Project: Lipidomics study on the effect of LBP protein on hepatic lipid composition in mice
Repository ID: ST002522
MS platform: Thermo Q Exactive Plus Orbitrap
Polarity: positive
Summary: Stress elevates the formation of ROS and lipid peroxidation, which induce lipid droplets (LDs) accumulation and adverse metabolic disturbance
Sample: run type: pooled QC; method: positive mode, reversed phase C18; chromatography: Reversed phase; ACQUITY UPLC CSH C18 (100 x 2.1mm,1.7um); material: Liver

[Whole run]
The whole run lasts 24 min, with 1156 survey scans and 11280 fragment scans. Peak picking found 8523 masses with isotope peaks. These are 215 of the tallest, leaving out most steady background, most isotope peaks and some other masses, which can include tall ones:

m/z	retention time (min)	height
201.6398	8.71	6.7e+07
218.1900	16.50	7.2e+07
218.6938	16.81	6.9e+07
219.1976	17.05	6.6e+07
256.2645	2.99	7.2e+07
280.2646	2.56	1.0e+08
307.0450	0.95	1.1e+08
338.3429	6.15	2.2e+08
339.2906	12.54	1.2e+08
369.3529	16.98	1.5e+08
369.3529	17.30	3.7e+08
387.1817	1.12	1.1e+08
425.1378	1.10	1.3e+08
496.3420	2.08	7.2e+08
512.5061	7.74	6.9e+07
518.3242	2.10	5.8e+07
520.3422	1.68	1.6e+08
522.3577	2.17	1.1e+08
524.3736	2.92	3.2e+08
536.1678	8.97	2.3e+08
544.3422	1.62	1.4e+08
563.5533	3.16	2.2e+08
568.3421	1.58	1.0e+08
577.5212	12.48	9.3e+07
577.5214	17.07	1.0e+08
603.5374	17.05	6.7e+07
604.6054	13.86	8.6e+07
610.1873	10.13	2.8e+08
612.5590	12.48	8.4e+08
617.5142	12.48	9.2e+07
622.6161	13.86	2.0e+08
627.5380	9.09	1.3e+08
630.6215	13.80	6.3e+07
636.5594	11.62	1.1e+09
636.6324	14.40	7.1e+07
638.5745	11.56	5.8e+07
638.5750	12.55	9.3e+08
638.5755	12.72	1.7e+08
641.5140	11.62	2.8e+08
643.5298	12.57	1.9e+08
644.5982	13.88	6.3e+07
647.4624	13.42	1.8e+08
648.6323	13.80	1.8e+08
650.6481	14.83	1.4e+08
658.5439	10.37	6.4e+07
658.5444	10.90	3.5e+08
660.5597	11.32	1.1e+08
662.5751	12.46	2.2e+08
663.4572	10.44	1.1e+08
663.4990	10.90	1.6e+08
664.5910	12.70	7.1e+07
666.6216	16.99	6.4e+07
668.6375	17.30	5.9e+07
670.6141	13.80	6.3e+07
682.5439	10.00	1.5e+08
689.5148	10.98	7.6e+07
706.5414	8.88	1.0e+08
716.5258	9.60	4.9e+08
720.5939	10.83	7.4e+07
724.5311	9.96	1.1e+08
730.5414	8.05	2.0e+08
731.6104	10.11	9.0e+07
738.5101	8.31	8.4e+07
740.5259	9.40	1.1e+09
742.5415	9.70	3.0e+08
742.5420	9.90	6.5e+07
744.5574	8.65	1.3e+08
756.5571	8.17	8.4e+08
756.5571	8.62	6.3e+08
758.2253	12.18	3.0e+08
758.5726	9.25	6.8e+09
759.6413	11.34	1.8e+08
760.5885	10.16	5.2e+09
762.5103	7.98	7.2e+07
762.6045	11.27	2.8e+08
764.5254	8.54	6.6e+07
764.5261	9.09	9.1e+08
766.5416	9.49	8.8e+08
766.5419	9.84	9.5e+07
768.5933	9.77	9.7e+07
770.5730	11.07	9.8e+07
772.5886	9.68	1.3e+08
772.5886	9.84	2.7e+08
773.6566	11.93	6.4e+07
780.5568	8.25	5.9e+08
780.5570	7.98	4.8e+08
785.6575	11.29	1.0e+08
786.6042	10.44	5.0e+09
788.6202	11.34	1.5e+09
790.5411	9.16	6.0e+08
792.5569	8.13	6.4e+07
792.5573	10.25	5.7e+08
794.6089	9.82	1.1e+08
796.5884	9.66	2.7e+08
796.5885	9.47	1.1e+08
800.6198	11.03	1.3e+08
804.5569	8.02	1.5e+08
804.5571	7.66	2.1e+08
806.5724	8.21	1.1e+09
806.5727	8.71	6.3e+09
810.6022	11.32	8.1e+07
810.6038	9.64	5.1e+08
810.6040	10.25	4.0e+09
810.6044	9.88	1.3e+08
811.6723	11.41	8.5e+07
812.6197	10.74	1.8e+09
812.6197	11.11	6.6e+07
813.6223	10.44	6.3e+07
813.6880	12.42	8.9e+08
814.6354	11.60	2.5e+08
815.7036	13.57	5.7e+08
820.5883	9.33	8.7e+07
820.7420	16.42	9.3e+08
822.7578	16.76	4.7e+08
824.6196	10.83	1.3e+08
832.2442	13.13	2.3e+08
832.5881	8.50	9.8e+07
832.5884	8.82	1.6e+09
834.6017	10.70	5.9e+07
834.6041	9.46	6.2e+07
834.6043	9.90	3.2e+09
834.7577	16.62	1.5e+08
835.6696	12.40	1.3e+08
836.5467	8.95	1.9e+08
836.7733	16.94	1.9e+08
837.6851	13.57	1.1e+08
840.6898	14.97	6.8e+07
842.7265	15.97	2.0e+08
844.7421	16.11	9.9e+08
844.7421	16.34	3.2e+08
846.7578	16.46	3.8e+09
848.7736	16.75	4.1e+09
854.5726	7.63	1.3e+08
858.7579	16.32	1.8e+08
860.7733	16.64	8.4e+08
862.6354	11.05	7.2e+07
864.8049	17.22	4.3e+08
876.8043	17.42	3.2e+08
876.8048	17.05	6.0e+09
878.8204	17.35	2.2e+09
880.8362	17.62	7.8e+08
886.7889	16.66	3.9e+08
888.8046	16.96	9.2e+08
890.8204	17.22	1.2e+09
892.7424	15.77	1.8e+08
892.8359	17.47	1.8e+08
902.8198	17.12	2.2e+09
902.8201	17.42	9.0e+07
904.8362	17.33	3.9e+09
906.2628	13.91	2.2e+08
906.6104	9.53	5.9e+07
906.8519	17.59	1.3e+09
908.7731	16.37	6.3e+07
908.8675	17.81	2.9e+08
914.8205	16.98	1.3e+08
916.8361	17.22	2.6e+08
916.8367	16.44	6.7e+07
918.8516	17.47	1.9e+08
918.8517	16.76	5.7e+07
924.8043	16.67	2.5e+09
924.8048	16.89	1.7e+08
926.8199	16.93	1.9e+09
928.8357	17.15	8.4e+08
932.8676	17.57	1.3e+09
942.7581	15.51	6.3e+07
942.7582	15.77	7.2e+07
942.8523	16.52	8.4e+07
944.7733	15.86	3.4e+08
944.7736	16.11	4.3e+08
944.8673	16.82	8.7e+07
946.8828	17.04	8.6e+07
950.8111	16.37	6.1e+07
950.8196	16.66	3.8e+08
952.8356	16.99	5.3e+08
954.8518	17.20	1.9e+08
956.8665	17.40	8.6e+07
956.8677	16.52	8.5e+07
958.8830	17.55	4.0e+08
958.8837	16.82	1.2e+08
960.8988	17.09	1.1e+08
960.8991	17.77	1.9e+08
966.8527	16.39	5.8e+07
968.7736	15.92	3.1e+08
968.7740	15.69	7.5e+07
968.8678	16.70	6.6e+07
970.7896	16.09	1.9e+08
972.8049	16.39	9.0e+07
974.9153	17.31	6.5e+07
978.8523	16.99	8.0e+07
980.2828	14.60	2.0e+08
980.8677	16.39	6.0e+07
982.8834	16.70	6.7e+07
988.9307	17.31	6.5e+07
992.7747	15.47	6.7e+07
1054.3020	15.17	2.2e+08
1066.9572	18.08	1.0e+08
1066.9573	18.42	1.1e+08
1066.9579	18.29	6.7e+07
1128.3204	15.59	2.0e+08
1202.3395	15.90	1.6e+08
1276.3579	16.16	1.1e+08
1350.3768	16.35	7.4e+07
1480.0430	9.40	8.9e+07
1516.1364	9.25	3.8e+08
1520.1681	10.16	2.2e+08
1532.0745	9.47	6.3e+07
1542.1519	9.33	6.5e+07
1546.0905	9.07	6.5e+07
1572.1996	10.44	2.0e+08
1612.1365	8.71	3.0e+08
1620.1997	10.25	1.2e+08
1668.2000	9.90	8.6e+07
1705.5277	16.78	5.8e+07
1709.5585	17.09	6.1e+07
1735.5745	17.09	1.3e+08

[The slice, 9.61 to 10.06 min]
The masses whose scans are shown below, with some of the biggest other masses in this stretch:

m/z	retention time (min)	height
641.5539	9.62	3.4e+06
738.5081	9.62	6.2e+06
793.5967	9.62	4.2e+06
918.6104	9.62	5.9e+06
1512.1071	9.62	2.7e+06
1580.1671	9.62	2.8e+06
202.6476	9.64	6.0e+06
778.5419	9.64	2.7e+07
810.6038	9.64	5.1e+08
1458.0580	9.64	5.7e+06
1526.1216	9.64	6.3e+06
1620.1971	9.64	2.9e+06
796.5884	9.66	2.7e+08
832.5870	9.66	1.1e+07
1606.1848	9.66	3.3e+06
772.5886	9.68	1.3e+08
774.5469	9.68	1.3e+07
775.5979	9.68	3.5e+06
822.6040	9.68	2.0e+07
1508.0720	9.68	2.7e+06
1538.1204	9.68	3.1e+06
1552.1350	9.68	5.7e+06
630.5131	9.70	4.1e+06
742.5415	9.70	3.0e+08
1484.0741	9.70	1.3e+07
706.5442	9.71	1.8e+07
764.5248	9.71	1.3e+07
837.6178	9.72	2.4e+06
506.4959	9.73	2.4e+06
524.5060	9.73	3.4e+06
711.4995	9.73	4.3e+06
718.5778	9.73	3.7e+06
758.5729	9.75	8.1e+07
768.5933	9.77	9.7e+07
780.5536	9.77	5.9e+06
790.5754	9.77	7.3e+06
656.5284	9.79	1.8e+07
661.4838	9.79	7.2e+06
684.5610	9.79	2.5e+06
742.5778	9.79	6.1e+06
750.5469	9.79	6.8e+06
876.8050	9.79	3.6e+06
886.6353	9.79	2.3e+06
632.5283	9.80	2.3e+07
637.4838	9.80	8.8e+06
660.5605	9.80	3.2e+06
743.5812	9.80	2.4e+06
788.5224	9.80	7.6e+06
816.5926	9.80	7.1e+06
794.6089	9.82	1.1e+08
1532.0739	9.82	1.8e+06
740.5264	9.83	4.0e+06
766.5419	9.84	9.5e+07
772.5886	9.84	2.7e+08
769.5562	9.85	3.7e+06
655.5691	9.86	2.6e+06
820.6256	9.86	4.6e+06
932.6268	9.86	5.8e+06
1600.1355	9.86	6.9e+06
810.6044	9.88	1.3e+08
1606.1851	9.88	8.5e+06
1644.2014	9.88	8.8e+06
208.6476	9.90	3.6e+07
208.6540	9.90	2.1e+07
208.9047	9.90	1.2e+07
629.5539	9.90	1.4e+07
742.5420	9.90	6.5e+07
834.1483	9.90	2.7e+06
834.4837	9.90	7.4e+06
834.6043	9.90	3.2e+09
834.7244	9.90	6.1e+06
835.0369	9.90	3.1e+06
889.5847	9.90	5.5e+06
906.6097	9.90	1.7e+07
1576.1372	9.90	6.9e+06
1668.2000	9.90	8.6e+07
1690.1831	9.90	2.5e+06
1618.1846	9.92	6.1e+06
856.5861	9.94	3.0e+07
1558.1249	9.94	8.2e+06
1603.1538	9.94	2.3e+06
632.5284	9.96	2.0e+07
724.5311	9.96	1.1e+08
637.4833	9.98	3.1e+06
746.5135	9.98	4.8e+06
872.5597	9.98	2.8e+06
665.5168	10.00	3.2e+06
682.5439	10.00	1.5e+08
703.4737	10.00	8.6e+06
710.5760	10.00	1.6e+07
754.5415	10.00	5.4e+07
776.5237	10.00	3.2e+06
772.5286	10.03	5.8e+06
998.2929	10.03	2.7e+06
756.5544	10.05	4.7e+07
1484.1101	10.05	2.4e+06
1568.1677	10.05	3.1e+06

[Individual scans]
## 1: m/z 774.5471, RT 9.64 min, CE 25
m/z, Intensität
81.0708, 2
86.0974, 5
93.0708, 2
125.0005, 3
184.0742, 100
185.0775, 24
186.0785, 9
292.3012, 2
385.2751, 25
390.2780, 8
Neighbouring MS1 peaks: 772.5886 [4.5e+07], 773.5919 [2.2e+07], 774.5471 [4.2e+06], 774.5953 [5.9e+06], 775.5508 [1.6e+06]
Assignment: The ion is C45H77NO7P+. Confidence 0.99. Class: Glycerophospholipids.
Annotated peaks: m/z 385.2751 C18H42O6P+; m/z 184.0742 C5H15NO4P+; m/z 86.0974 C5H12N+

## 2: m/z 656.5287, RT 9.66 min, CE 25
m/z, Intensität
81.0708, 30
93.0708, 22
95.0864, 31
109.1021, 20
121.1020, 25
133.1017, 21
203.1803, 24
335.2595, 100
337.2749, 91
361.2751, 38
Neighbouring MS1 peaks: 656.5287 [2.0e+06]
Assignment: Ion C41H70NO5+, likely [M+NH4]+ of C41H66O5; structure open. Confidence 0.99. Class: Glycerolipids.
Annotated peaks: m/z 335.2595 C21H35O3+; m/z 203.1803 C15H23+; m/z 133.1017 C10H13+; m/z 109.1021 C8H13+; m/z 95.0864 C7H11+; m/z 93.0708 C7H9+; m/z 81.0708 C6H9+

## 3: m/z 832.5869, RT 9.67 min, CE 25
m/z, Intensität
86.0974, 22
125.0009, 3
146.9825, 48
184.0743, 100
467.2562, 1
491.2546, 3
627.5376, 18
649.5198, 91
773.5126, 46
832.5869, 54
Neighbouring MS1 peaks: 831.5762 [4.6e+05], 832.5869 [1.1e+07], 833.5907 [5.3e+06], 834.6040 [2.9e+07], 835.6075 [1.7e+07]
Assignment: The ion is C46H84NNaO8P+. Confidence 0.97. Class: Glycerophospholipids.
Annotated peaks: m/z 832.5869 C46H84NNaO8P+ precursor; m/z 773.5126 C43H75NaO8P+ loss of C3H9N; m/z 146.9825 C2H5NaO4P+; m/z 86.0974 C5H12N+

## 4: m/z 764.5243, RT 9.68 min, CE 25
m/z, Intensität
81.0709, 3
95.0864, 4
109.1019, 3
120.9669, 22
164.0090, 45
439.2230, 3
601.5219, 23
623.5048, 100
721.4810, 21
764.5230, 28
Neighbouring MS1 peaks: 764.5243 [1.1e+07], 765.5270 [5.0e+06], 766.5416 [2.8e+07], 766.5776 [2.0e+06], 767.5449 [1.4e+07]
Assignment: Ion C41H76NNaO8P+, likely [M+Na]+ of C41H76NO8P; structure open. Confidence 0.95. Class: Glycerophospholipids.
Annotated peaks: m/z 764.5230 C41H76NNaO8P+ precursor; m/z 721.4810 C39H71NaO8P+ loss of C2H5N; m/z 623.5048 C39H68NaO4+; m/z 164.0090 C2H8NNaO4P+; m/z 95.0864 C7H11+

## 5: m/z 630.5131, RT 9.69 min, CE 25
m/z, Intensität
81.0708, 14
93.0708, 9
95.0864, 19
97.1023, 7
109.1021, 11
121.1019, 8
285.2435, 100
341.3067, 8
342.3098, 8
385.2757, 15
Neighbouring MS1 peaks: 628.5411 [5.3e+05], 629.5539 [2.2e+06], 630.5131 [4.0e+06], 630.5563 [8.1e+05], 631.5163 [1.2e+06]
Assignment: Lipid: DG 14:0_22:6 (C39H64O5, [M+NH4]+).
Annotated peaks: m/z 385.2757 C25H37O3+; m/z 341.3067 C21H41O3+; m/z 109.1021 C8H13+; m/z 97.1023 C7H13+; m/z 95.0864 C7H11+; m/z 93.0708 C7H9+; m/z 81.0708 C6H9+

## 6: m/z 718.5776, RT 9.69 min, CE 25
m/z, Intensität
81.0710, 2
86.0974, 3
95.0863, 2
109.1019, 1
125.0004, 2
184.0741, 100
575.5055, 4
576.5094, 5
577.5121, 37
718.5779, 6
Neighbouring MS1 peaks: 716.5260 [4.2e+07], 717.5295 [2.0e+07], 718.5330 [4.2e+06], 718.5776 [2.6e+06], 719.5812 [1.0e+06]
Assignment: Ion C40H81NO7P+, likely [M+H]+ of C40H80NO7P; structure open. Confidence 0.93. Class: Glycerophospholipids.
Annotated peaks: m/z 718.5779 C40H81NO7P+ precursor; m/z 577.5121 C36H67NO4+•; m/z 184.0741 C5H15NO4P+

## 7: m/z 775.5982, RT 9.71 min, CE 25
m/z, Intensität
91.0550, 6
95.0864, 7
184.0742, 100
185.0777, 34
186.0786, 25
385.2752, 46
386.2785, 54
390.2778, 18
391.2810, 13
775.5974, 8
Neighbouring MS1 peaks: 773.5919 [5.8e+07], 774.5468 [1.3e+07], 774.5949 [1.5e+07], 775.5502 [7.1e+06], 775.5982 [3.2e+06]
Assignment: By mass alone: 95.0864 C7H11+, 91.0550 C7H7+. No confident formula. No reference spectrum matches. The spectrum may be mixed.

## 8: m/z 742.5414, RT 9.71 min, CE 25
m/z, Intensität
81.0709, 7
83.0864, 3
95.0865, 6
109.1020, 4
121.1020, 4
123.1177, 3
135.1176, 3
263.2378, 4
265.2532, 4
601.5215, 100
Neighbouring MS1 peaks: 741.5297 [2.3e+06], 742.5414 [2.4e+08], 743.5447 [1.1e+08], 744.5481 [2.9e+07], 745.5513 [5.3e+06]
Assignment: Appears at about the same time as scan 4, and together they fit one molecule, C41H76NO8P, as [M+Na]+ there and [M+H]+ here. Level 3: PE 36:3 | C41H76NO8P | [M+H]+.
Annotated peaks: m/z 601.5215 C39H69O4+; m/z 95.0865 C7H11+; m/z 81.0709 C6H9+

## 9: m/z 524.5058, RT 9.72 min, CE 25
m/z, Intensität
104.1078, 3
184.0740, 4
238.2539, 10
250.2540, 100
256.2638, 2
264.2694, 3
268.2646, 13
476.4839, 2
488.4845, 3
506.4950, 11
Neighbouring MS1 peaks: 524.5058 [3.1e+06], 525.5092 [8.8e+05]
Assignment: Ion C33H66NO3+, likely [M+H]+ of C33H65NO3; structure open. Confidence 1.00. Class: Sphingolipids.
Annotated peaks: m/z 268.2646 C17H34NO+; m/z 250.2540 C17H32N+; m/z 238.2539 C16H32N+

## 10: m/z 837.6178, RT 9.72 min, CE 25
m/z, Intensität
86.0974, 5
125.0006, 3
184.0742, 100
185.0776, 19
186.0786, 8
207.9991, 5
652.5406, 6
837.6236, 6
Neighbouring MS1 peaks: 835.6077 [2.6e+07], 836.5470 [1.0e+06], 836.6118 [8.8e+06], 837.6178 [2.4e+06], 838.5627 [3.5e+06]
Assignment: Tentative composition C47H86N2O8P+.
Annotated peaks: m/z 837.6236 C47H86N2O8P+ precursor; m/z 184.0742 C5H15NO4P+; m/z 86.0974 C5H12N+

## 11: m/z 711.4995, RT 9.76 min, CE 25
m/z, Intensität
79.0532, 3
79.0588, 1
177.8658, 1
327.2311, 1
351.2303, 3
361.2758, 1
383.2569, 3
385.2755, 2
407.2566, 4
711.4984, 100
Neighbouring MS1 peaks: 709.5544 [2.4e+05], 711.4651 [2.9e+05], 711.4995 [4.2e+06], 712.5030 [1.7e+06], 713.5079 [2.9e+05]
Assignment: The ion is C45H68NaO5+. Another ion of the same compound would help confirm this.

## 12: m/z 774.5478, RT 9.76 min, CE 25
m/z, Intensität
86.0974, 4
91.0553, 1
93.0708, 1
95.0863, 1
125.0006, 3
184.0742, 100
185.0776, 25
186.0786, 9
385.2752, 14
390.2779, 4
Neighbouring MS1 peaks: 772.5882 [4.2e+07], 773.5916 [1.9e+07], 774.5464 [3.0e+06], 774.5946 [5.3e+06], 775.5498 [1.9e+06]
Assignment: The ion is C45H77NO7P+. Confidence 0.99. Class: Glycerophospholipids.
Annotated peaks: m/z 385.2752 C18H42O6P+; m/z 184.0742 C5H15NO4P+; m/z 86.0974 C5H12N+

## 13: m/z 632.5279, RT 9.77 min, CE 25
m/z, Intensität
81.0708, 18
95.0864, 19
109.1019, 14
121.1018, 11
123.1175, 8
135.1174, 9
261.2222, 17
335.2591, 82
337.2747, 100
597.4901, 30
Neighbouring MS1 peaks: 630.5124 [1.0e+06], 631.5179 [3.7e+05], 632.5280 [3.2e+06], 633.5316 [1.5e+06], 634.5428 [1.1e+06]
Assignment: [M+NH4]+ of DG 18:2_18:3, C39H66O5 (rule-based lipid annotation). Double-bond positions are not determined.
Annotated peaks: m/z 135.1174 C10H15+; m/z 123.1175 C9H15+; m/z 109.1019 C8H13+; m/z 95.0864 C7H11+; m/z 81.0708 C6H9+

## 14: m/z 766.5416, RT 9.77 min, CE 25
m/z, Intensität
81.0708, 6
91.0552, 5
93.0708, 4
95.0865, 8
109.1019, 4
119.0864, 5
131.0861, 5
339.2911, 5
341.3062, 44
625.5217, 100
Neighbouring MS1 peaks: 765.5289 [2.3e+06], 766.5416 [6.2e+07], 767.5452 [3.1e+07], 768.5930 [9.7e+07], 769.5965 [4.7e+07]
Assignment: [M+H]+ of PE 38:5, C43H76NO8P (rule-based lipid annotation).
Annotated peaks: m/z 339.2911 C21H39O3+; m/z 131.0861 C10H11+; m/z 119.0864 C9H11+; m/z 109.1019 C8H13+; m/z 95.0865 C7H11+; m/z 91.0552 C7H7+; m/z 81.0708 C6H9+

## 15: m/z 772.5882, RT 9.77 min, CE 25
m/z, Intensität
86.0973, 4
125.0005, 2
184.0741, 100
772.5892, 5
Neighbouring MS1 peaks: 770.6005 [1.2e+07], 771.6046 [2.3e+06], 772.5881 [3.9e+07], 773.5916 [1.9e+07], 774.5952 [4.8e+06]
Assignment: Ion C43H83NO8P+, likely [M+H]+ of C43H82NO8P; structure open. Confidence 0.99. Class: Glycerophospholipids.
Annotated peaks: m/z 772.5892 C43H83NO8P+ precursor; m/z 184.0741 C5H15NO4P+

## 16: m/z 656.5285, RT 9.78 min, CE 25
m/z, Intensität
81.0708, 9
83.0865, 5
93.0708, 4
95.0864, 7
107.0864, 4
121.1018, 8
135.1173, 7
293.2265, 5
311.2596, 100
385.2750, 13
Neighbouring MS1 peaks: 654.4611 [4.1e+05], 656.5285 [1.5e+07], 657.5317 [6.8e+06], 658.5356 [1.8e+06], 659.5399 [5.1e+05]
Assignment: Level 3: DG 16:1_22:6 | C41H66O5 | [M+NH4]+.
Annotated peaks: m/z 311.2596 C19H35O3+; m/z 135.1173 C10H15+; m/z 107.0864 C8H11+; m/z 95.0864 C7H11+; m/z 93.0708 C7H9+; m/z 83.0865 C6H11+; m/z 81.0708 C6H9+

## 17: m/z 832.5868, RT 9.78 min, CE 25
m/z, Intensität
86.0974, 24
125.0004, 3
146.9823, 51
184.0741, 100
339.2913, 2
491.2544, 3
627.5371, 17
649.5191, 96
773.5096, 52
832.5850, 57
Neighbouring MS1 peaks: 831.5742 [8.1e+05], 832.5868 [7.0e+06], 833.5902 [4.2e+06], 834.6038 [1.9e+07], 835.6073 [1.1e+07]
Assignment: The ion is C46H84NNaO8P+. Confidence 0.97. Class: Glycerophospholipids.
Annotated peaks: m/z 832.5850 C46H84NNaO8P+ precursor; m/z 627.5371 C39H72NaO4+; m/z 146.9823 C2H5NaO4P+; m/z 86.0974 C5H12N+

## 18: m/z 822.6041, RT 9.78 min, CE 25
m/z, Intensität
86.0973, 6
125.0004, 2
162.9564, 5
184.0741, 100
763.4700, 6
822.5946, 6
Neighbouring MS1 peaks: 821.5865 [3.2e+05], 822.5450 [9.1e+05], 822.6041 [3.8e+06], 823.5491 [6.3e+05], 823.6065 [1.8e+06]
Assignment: The ion is C47H85NO8P+. Confidence 0.99. Class: Glycerophospholipids.
Annotated peaks: m/z 184.0741 C5H15NO4P+; m/z 86.0973 C5H12N+

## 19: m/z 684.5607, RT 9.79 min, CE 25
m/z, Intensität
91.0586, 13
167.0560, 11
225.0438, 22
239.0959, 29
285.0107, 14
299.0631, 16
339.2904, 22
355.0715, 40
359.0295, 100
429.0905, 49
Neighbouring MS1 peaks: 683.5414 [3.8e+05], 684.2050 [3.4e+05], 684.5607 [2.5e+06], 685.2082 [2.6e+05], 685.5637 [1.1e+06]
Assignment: Reads as siloxane background ion. Confidence 0.95.

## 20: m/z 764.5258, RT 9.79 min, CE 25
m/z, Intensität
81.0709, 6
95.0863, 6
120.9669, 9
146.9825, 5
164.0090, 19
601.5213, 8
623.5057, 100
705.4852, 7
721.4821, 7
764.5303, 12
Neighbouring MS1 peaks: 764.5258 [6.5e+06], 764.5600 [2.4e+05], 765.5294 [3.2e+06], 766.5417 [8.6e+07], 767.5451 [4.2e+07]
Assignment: Appears at about the same time as scan 8, and the two masses fit one molecule, C41H76NO8P, as [M+H]+ there and [M+Na]+ here. [M+Na]+ of PE 36:3, C41H76NO8P. Another ion of the same compound would help confirm this. Confidence 0.91.
Annotated peaks: m/z 764.5303 C41H76NNaO8P+ precursor; m/z 721.4821 C39H71NaO8P+ loss of C2H5N; m/z 623.5057 C39H68NaO4+; m/z 601.5213 C37H70NaO4+; m/z 164.0090 C2H8NNaO4P+; m/z 146.9825 C2H5NaO4P+; m/z 95.0863 C7H11+; m/z 81.0709 C6H9+

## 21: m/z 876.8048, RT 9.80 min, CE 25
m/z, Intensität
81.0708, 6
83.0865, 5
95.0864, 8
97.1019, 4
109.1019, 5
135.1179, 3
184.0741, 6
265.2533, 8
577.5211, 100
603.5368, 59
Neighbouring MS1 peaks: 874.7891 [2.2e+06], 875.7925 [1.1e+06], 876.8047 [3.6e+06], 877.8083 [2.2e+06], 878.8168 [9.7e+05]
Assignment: Lipid: TG 52:2 (C55H102O6, [M+NH4]+).
Annotated peaks: m/z 109.1019 C8H13+; m/z 97.1019 C7H13+; m/z 95.0864 C7H11+; m/z 83.0865 C6H11+; m/z 81.0708 C6H9+

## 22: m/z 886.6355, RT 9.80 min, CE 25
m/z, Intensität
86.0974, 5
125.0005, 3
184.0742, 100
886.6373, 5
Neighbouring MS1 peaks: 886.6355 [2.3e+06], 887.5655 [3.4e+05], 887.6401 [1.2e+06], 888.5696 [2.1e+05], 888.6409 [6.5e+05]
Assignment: Ion C52H89NO8P+, likely [M+H]+ of C52H88NO8P; structure open. Confidence 0.88. Class: Glycerophospholipids.
Annotated peaks: m/z 886.6373 C52H89NO8P+ precursor; m/z 184.0742 C5H15NO4P+; m/z 86.0974 C5H12N+

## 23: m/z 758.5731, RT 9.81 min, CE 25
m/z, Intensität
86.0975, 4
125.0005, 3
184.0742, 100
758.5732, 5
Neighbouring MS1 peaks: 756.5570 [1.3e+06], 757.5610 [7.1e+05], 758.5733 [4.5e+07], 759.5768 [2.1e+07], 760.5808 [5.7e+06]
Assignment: [M+H]+ of PC 34:2, C42H80NO8P. Confidence 0.99.
Annotated peaks: m/z 758.5732 C42H81NO8P+ precursor; m/z 184.0742 C5H15NO4P+; m/z 86.0975 C5H12N+

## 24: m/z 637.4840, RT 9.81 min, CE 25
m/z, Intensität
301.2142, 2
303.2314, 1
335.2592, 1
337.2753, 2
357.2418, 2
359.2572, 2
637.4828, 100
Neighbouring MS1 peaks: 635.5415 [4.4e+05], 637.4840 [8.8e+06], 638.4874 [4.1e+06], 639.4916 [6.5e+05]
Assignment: Appears at about the same time as scan 13, and the two masses fit one molecule, C39H66O5, as [M+NH4]+ there and [M+Na]+ here. The ion is then C39H66NaO5+.
Annotated peaks: m/z 637.4828 C39H66NaO5+ precursor; m/z 359.2572 C21H36NaO3+; m/z 357.2418 C21H34NaO3+; m/z 335.2592 C19H36NaO3+; m/z 303.2314 C18H32NaO2+

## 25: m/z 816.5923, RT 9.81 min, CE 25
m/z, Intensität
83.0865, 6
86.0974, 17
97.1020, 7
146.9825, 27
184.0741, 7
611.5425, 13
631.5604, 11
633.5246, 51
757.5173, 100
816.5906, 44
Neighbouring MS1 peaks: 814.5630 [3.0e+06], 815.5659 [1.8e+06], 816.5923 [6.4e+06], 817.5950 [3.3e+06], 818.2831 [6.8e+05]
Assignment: Ion C46H84NNaO7P+, likely [M+Na]+ of C46H84NO7P; structure open. Confidence 0.93. Class: Glycerophospholipids.
Annotated peaks: m/z 816.5906 C46H84NNaO7P+ precursor; m/z 757.5173 C43H75NaO7P+ loss of C3H9N; m/z 146.9825 C2H5NaO4P+; m/z 97.1020 C7H13+; m/z 86.0974 C5H12N+; m/z 83.0865 C6H11+

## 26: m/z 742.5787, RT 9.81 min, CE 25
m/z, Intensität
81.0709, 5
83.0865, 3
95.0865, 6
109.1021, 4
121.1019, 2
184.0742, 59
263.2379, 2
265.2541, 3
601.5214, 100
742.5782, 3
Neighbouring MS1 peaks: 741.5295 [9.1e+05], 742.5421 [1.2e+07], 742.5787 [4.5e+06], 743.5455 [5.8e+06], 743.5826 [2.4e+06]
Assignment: Tentative composition C42H81NO7P+. The spectrum may be mixed.

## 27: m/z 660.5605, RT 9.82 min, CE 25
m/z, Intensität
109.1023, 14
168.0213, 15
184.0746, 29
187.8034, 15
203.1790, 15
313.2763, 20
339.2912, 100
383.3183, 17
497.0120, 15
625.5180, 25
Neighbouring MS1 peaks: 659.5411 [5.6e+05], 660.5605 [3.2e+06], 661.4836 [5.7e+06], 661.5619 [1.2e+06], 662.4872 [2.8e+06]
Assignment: Ion C41H74NO5+, likely [M+NH4]+ of C41H70O5; structure open. Confidence 1.00. Class: Glycerolipids.
Annotated peaks: m/z 383.3183 C23H43O4+; m/z 339.2912 C21H39O3+; m/z 313.2763 C19H37O3+; m/z 109.1023 C8H13+

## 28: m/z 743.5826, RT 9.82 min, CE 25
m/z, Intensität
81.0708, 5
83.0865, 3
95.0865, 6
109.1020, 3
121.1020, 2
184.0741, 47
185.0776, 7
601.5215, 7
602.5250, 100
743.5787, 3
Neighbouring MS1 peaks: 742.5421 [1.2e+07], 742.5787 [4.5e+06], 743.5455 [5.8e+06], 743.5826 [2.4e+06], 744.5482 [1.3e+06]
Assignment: Probably PC O-34:3, C42H80NO7P, as [M+H]+. The selected precursor is its M+1 isotope peak. Confidence 0.81. The spectrum may be mixed.

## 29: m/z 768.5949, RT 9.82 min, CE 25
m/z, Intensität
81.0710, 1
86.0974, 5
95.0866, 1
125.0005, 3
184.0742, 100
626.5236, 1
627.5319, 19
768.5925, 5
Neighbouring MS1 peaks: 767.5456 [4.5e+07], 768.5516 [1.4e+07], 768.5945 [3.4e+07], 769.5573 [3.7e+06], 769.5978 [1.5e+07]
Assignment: ether phosphatidylcholine; PC O-36:4; C44H82NO7P; [M+H]+.
Annotated peaks: m/z 768.5925 C44H83NO7P+ precursor; m/z 184.0742 C5H15NO4P+; m/z 86.0974 C5H12N+

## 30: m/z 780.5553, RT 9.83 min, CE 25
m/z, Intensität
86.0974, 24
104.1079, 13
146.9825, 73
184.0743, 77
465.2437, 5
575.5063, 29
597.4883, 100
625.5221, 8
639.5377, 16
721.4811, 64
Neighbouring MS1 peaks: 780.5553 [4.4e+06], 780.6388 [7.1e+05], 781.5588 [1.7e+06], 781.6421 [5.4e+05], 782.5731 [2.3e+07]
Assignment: The ion is C42H80NNaO8P+. Confidence 0.99. Class: Glycerophospholipids.
Annotated peaks: m/z 721.4811 C39H71NaO8P+ loss of C3H9N; m/z 146.9825 C2H5NaO4P+; m/z 104.1079 C5H14NO+; m/z 86.0974 C5H12N+

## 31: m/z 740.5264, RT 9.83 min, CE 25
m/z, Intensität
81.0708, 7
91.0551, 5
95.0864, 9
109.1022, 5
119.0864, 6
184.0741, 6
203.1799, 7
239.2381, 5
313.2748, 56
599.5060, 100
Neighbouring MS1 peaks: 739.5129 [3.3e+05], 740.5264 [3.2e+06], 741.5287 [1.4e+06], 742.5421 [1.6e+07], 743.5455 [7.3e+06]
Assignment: The ion is C41H75NO8P+. Confidence 1.00. Class: Glycerophospholipids.
Annotated peaks: m/z 599.5060 C39H67O4+; m/z 239.2381 C16H31O+; m/z 184.0741 C5H15NO4P+; m/z 119.0864 C9H11+; m/z 109.1022 C8H13+; m/z 95.0864 C7H11+; m/z 91.0551 C7H7+; m/z 81.0708 C6H9+

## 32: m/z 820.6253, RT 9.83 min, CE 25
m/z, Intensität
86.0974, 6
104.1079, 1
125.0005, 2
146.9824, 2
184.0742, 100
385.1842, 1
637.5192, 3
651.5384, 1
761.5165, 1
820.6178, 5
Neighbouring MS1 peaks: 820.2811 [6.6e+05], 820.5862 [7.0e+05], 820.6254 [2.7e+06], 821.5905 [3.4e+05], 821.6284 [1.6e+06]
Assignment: Ion C48H87NO7P+, likely [M+H]+ of C48H86NO7P; structure open. Confidence 0.91. Class: Glycerophospholipids.
Annotated peaks: m/z 184.0742 C5H15NO4P+; m/z 86.0974 C5H12N+

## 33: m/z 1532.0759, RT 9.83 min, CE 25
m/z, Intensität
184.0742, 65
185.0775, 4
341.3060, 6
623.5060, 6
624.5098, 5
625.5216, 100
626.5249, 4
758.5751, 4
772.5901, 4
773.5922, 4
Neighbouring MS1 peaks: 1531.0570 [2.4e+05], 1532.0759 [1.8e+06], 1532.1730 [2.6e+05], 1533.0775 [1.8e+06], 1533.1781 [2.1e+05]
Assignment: Appears at about the same time as scan 14, and together they fit one molecule, C43H76NO8P, as [M+H]+ there and [2M+H]+ here. The ion is then C86H153N2O16P2+.

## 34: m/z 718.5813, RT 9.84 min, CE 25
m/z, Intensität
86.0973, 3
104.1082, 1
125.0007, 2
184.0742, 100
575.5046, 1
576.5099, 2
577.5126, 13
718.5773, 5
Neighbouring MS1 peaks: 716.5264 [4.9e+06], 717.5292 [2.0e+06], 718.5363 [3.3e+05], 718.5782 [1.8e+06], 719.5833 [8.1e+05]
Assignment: [M+H]+ of PC O-32:1, C40H80NO7P (rule-based lipid annotation).
Annotated peaks: m/z 718.5773 C40H81NO7P+ precursor; m/z 577.5126 C36H67NO4+•; m/z 184.0742 C5H15NO4P+

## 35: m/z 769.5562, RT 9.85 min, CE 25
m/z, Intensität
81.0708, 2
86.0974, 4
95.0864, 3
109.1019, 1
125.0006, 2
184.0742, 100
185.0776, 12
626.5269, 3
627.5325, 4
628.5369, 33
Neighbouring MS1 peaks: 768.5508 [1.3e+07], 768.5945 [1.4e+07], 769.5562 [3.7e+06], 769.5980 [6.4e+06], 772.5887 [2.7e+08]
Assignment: Tentative composition C42H78N2O8P+. A better scan would help confirm this. Confidence 0.69. The spectrum may be mixed.
Annotated peaks: m/z 628.5369 C40H70NO4+; m/z 184.0742 C5H15NO4P+; m/z 86.0974 C5H12N+

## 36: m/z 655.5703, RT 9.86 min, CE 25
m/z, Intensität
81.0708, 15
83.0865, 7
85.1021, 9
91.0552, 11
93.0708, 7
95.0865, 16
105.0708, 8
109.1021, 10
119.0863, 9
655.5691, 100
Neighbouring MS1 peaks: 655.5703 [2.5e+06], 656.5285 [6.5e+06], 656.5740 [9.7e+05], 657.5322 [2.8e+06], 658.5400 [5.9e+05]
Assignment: Ion C43H75O4+, likely [M+H-H2O]+ of C43H76O5; structure open. Confidence 0.86. Class: Glycerolipids.
Annotated peaks: m/z 655.5691 C43H75O4+ precursor; m/z 119.0863 C9H11+; m/z 109.1021 C8H13+; m/z 105.0708 C8H9+; m/z 95.0865 C7H11+; m/z 93.0708 C7H9+; m/z 91.0552 C7H7+; m/z 85.1021 C6H13+; m/z 83.0865 C6H11+; m/z 81.0708 C6H9+

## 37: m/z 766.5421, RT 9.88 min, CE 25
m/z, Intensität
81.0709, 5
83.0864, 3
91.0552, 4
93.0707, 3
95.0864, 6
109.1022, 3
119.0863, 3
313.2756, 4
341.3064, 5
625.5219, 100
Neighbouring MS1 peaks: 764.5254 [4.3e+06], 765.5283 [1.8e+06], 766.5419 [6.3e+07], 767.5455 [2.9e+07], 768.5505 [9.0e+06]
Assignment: Fragments are those of a phosphatidylethanolamine. Mass fits PE 38:5, C43H76NO8P, as [M+H]+.
Annotated peaks: m/z 341.3064 C21H41O3+; m/z 95.0864 C7H11+; m/z 91.0552 C7H7+; m/z 81.0709 C6H9+

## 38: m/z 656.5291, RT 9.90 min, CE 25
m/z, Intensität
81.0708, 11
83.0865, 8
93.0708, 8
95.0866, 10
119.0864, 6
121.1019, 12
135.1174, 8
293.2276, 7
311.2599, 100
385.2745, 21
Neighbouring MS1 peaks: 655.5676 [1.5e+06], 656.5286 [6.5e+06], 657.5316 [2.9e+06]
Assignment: Lipid: DG 16:1_22:6 (C41H66O5, [M+NH4]+).
Annotated peaks: m/z 311.2599 C19H35O3+; m/z 293.2276 C22H29+; m/z 135.1174 C10H15+; m/z 119.0864 C9H11+; m/z 95.0866 C7H11+; m/z 93.0708 C7H9+; m/z 83.0865 C6H11+; m/z 81.0708 C6H9+

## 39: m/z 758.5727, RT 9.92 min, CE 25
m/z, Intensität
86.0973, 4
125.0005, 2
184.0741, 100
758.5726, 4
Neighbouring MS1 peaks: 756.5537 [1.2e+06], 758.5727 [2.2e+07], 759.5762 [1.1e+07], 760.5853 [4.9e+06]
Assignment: [M+H]+ of PC 34:2, C42H80NO8P. Confidence 0.99.
Annotated peaks: m/z 758.5726 C42H81NO8P+ precursor; m/z 184.0741 C5H15NO4P+; m/z 86.0973 C5H12N+

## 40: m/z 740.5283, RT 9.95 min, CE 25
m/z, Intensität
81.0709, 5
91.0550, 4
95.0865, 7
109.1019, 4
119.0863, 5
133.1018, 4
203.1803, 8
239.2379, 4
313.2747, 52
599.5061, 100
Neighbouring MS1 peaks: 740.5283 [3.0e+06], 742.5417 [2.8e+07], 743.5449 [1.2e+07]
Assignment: Fragments are those of a phosphatidylethanolamine. Mass fits PE 36:4, C41H74NO8P, as [M+H]+.
Annotated peaks: m/z 599.5061 C39H67O4+; m/z 203.1803 C15H23+; m/z 133.1018 C10H13+; m/z 119.0863 C9H11+; m/z 109.1019 C8H13+; m/z 95.0865 C7H11+; m/z 91.0550 C7H7+; m/z 81.0709 C6H9+

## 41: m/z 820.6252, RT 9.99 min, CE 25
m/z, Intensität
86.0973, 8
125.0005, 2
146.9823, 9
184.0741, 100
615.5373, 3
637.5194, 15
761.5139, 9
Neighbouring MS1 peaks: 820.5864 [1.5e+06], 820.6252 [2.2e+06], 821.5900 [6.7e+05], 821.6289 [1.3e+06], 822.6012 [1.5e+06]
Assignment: Ion C48H87NO7P+, likely [M+H]+ of C48H86NO7P; structure open. Confidence 0.93. Class: Glycerophospholipids.
Annotated peaks: m/z 637.5194 C35H74O7P+; m/z 184.0741 C5H15NO4P+; m/z 86.0973 C5H12N+

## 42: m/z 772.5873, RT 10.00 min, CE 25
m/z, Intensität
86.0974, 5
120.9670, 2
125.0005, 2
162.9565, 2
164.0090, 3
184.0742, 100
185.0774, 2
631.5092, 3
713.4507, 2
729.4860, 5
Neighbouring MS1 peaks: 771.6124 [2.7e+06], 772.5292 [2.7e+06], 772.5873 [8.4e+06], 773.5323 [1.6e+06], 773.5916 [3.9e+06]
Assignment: The ion is C43H83NO8P+. Confidence 1.00. Class: Glycerophospholipids.
Annotated peaks: m/z 184.0742 C5H15NO4P+; m/z 86.0974 C5H12N+

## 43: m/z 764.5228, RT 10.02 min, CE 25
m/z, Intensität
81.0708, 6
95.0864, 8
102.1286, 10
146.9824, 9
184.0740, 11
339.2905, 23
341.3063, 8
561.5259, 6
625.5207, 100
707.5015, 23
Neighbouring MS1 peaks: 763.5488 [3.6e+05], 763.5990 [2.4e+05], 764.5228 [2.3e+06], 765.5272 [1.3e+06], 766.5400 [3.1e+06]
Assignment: This mass peaks at the same time as that of scan 8, and together they fit one molecule, C41H76NO8P, as [M+H]+ there and [M+Na]+ here. [M+Na]+ of PE 36:3, C41H76NO8P. Another ion of the same compound would help confirm this. Confidence 0.92.
Annotated peaks: m/z 561.5259 C35H70NaO3+; m/z 339.2905 C19H40NaO3+; m/z 146.9824 C2H5NaO4P+; m/z 102.1286 C6H16N+; m/z 95.0864 C7H11+; m/z 81.0708 C6H9+

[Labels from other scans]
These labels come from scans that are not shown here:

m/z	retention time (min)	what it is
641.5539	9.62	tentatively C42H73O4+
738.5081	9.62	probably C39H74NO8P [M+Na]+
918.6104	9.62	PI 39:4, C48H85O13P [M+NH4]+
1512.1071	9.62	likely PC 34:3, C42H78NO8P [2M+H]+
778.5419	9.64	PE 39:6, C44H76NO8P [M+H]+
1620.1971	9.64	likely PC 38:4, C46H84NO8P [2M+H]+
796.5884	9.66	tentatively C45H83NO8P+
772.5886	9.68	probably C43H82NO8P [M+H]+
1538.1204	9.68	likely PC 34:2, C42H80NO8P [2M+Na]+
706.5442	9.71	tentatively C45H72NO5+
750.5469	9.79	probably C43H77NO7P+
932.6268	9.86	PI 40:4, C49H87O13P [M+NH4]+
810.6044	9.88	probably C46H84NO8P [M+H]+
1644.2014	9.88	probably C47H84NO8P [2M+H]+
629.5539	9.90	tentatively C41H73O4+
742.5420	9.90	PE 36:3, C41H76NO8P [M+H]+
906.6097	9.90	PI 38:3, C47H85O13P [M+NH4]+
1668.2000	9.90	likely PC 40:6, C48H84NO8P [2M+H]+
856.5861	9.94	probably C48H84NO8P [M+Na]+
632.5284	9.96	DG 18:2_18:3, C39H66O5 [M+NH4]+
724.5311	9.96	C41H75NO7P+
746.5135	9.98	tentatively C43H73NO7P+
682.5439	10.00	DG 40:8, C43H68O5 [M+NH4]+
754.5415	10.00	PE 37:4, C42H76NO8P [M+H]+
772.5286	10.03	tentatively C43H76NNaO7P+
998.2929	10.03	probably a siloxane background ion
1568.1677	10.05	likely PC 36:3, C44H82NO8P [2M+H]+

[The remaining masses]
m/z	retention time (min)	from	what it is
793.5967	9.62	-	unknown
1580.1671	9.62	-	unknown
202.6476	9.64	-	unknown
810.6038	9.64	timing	probably [M+H]+ of the molecule that gives 1620.1971 (likely PC 38:4)
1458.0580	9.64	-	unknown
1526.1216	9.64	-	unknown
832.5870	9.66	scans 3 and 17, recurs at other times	C46H84NNaO8P+ (perhaps background, or a peak's tail)
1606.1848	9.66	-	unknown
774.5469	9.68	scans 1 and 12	C45H77NO7P+
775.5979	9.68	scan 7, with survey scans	probably an isotope peak of 772.5886
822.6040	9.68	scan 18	C47H85NO8P+
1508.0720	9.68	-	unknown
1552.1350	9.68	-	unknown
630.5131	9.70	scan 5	DG 14:0_22:6, C39H64O5 [M+NH4]+
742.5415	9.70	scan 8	PE 36:3, C41H76NO8P [M+H]+
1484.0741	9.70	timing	probably [2M+H]+ of the molecule that gives 742.5415 (PE 36:3)
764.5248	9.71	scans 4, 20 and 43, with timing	probably [M+Na]+ of the molecule that gives 742.5415 (PE 36:3)
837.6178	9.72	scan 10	tentatively C47H86N2O8P+
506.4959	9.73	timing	probably [M+H-H2O]+ of the molecule that gives 524.5060 (C33H65NO3)
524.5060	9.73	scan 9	probably C33H65NO3 [M+H]+
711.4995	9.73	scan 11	probably C45H68NaO5+
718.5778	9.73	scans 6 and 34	PC O-32:1, C40H80NO7P [M+H]+
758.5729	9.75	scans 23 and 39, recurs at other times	PC 34:2, C42H80NO8P [M+H]+ (perhaps background, or a peak's tail)
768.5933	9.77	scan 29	PC O-36:4, C44H82NO7P [M+H]+
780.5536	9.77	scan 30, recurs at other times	C42H80NNaO8P+ (perhaps background, or a peak's tail)
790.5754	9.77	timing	probably [M+Na]+ of the molecule that gives 768.5933 (PC O-36:4)
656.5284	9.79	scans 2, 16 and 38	DG 16:1_22:6, C41H66O5 [M+NH4]+
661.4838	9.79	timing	probably [M+Na]+ of the molecule that gives 656.5284 (DG 16:1_22:6)
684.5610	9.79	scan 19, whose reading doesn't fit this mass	unknown
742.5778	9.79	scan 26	tentatively C42H81NO7P+ (the spectrum may be mixed)
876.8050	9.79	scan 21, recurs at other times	TG 52:2, C55H102O6 [M+NH4]+ (perhaps background, or a peak's tail)
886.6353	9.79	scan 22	probably C52H88NO8P [M+H]+
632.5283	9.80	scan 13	DG 18:2_18:3, C39H66O5 [M+NH4]+
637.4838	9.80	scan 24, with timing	probably [M+Na]+ of the molecule that gives 632.5283 (DG 18:2_18:3)
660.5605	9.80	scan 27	probably C41H70O5 [M+NH4]+
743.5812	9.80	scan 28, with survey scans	probably an isotope peak of 742.5778
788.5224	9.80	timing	probably [M+Na]+ of the molecule that gives 766.5419 (PE 38:5)
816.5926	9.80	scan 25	probably C46H84NO7P [M+Na]+
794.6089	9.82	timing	probably [M+H]+ of the molecule that gives 816.5926 (C46H84NO7P)
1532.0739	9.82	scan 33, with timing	probably [2M+H]+ of the molecule that gives 766.5419 (PE 38:5)
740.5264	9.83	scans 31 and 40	PE 36:4, C41H74NO8P [M+H]+
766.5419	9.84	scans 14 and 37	PE 38:5, C43H76NO8P [M+H]+
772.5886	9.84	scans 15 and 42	probably C43H82NO8P [M+H]+
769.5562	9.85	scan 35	tentatively C42H78N2O8P+ (the spectrum may be mixed)
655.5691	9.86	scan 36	probably C43H76O5 [M+H-H2O]+
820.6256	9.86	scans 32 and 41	probably C48H86NO7P [M+H]+
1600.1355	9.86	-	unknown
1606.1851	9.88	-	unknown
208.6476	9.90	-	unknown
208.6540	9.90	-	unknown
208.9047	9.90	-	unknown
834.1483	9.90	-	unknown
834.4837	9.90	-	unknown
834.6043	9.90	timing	probably [M+H]+ of the molecule that gives 1668.2000 (likely PC 40:6)
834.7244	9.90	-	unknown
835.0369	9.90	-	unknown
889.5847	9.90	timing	probably [M+H]+ of the molecule that gives 906.6097 (PI 38:3)
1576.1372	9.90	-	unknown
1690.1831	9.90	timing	probably [2M+Na]+ of the molecule that gives 1668.2000 (likely PC 40:6)
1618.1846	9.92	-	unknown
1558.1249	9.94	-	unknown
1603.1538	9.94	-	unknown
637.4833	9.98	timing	probably [M+Na]+ of the molecule that gives 632.5284 (DG 18:2_18:3)
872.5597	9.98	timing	probably [M+K]+ of the molecule that gives 856.5861 (C48H84NO8P)
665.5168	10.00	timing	probably [M+H]+ of the molecule that gives 682.5439 (DG 40:8)
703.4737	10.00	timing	probably [M+K]+ of the molecule that gives 682.5439 (DG 40:8)
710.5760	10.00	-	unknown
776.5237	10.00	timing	probably [M+Na]+ of the molecule that gives 754.5415 (PE 37:4)
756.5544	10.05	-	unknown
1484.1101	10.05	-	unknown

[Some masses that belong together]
- At 9.64 min, 2 masses probably come from one molecule, likely PC 38:4 (C46H84NO8P): 1620.1971 [2M+H]+ and 810.6038 [M+H]+.
- At 9.70 min, 3 masses probably come from one molecule, PE 36:3 (C41H76NO8P): 742.5415 [M+H]+, 764.5248 [M+Na]+ and 1484.0741 [2M+H]+.
- At 9.73 min, 2 masses probably come from one molecule, C33H65NO3: 524.5060 [M+H]+ and 506.4959 [M+H-H2O]+.
- At 9.77 min, 2 masses probably come from one molecule, PC O-36:4 (C44H82NO7P): 768.5933 [M+H]+ and 790.5754 [M+Na]+.
- At 9.79 min, 2 masses probably come from one molecule, DG 16:1_22:6 (C41H66O5): 656.5284 [M+NH4]+ and 661.4838 [M+Na]+.
- At 9.80 min, 2 masses probably come from one molecule, DG 18:2_18:3 (C39H66O5): 632.5283 [M+NH4]+ and 637.4838 [M+Na]+.
- At 9.80 min, 2 masses probably come from one molecule, C46H84NO7P: 816.5926 [M+Na]+ and 794.6089 [M+H]+.
- At 9.84 min, 3 masses probably come from one molecule, PE 38:5 (C43H76NO8P): 766.5419 [M+H]+, 788.5224 [M+Na]+ and 1532.0739 [2M+H]+.
- At 9.90 min, 2 masses probably come from one molecule, PI 38:3 (C47H85O13P): 906.6097 [M+NH4]+ and 889.5847 [M+H]+.
- At 9.90 min, 3 masses probably come from one molecule, likely PC 40:6 (C48H84NO8P): 1668.2000 [2M+H]+, 834.6043 [M+H]+ and 1690.1831 [2M+Na]+.
- At 9.94 min, 2 masses probably come from one molecule, C48H84NO8P: 856.5861 [M+Na]+ and 872.5597 [M+K]+.
- At 9.96 min, 2 masses probably come from one molecule, DG 18:2_18:3 (C39H66O5): 632.5284 [M+NH4]+ and 637.4833 [M+Na]+.
- At 10.00 min, 3 masses probably come from one molecule, DG 40:8 (C43H68O5): 682.5439 [M+NH4]+, 665.5168 [M+H]+ and 703.4737 [M+K]+.
- At 10.00 min, 2 masses probably come from one molecule, PE 37:4 (C42H76NO8P): 754.5415 [M+H]+ and 776.5237 [M+Na]+.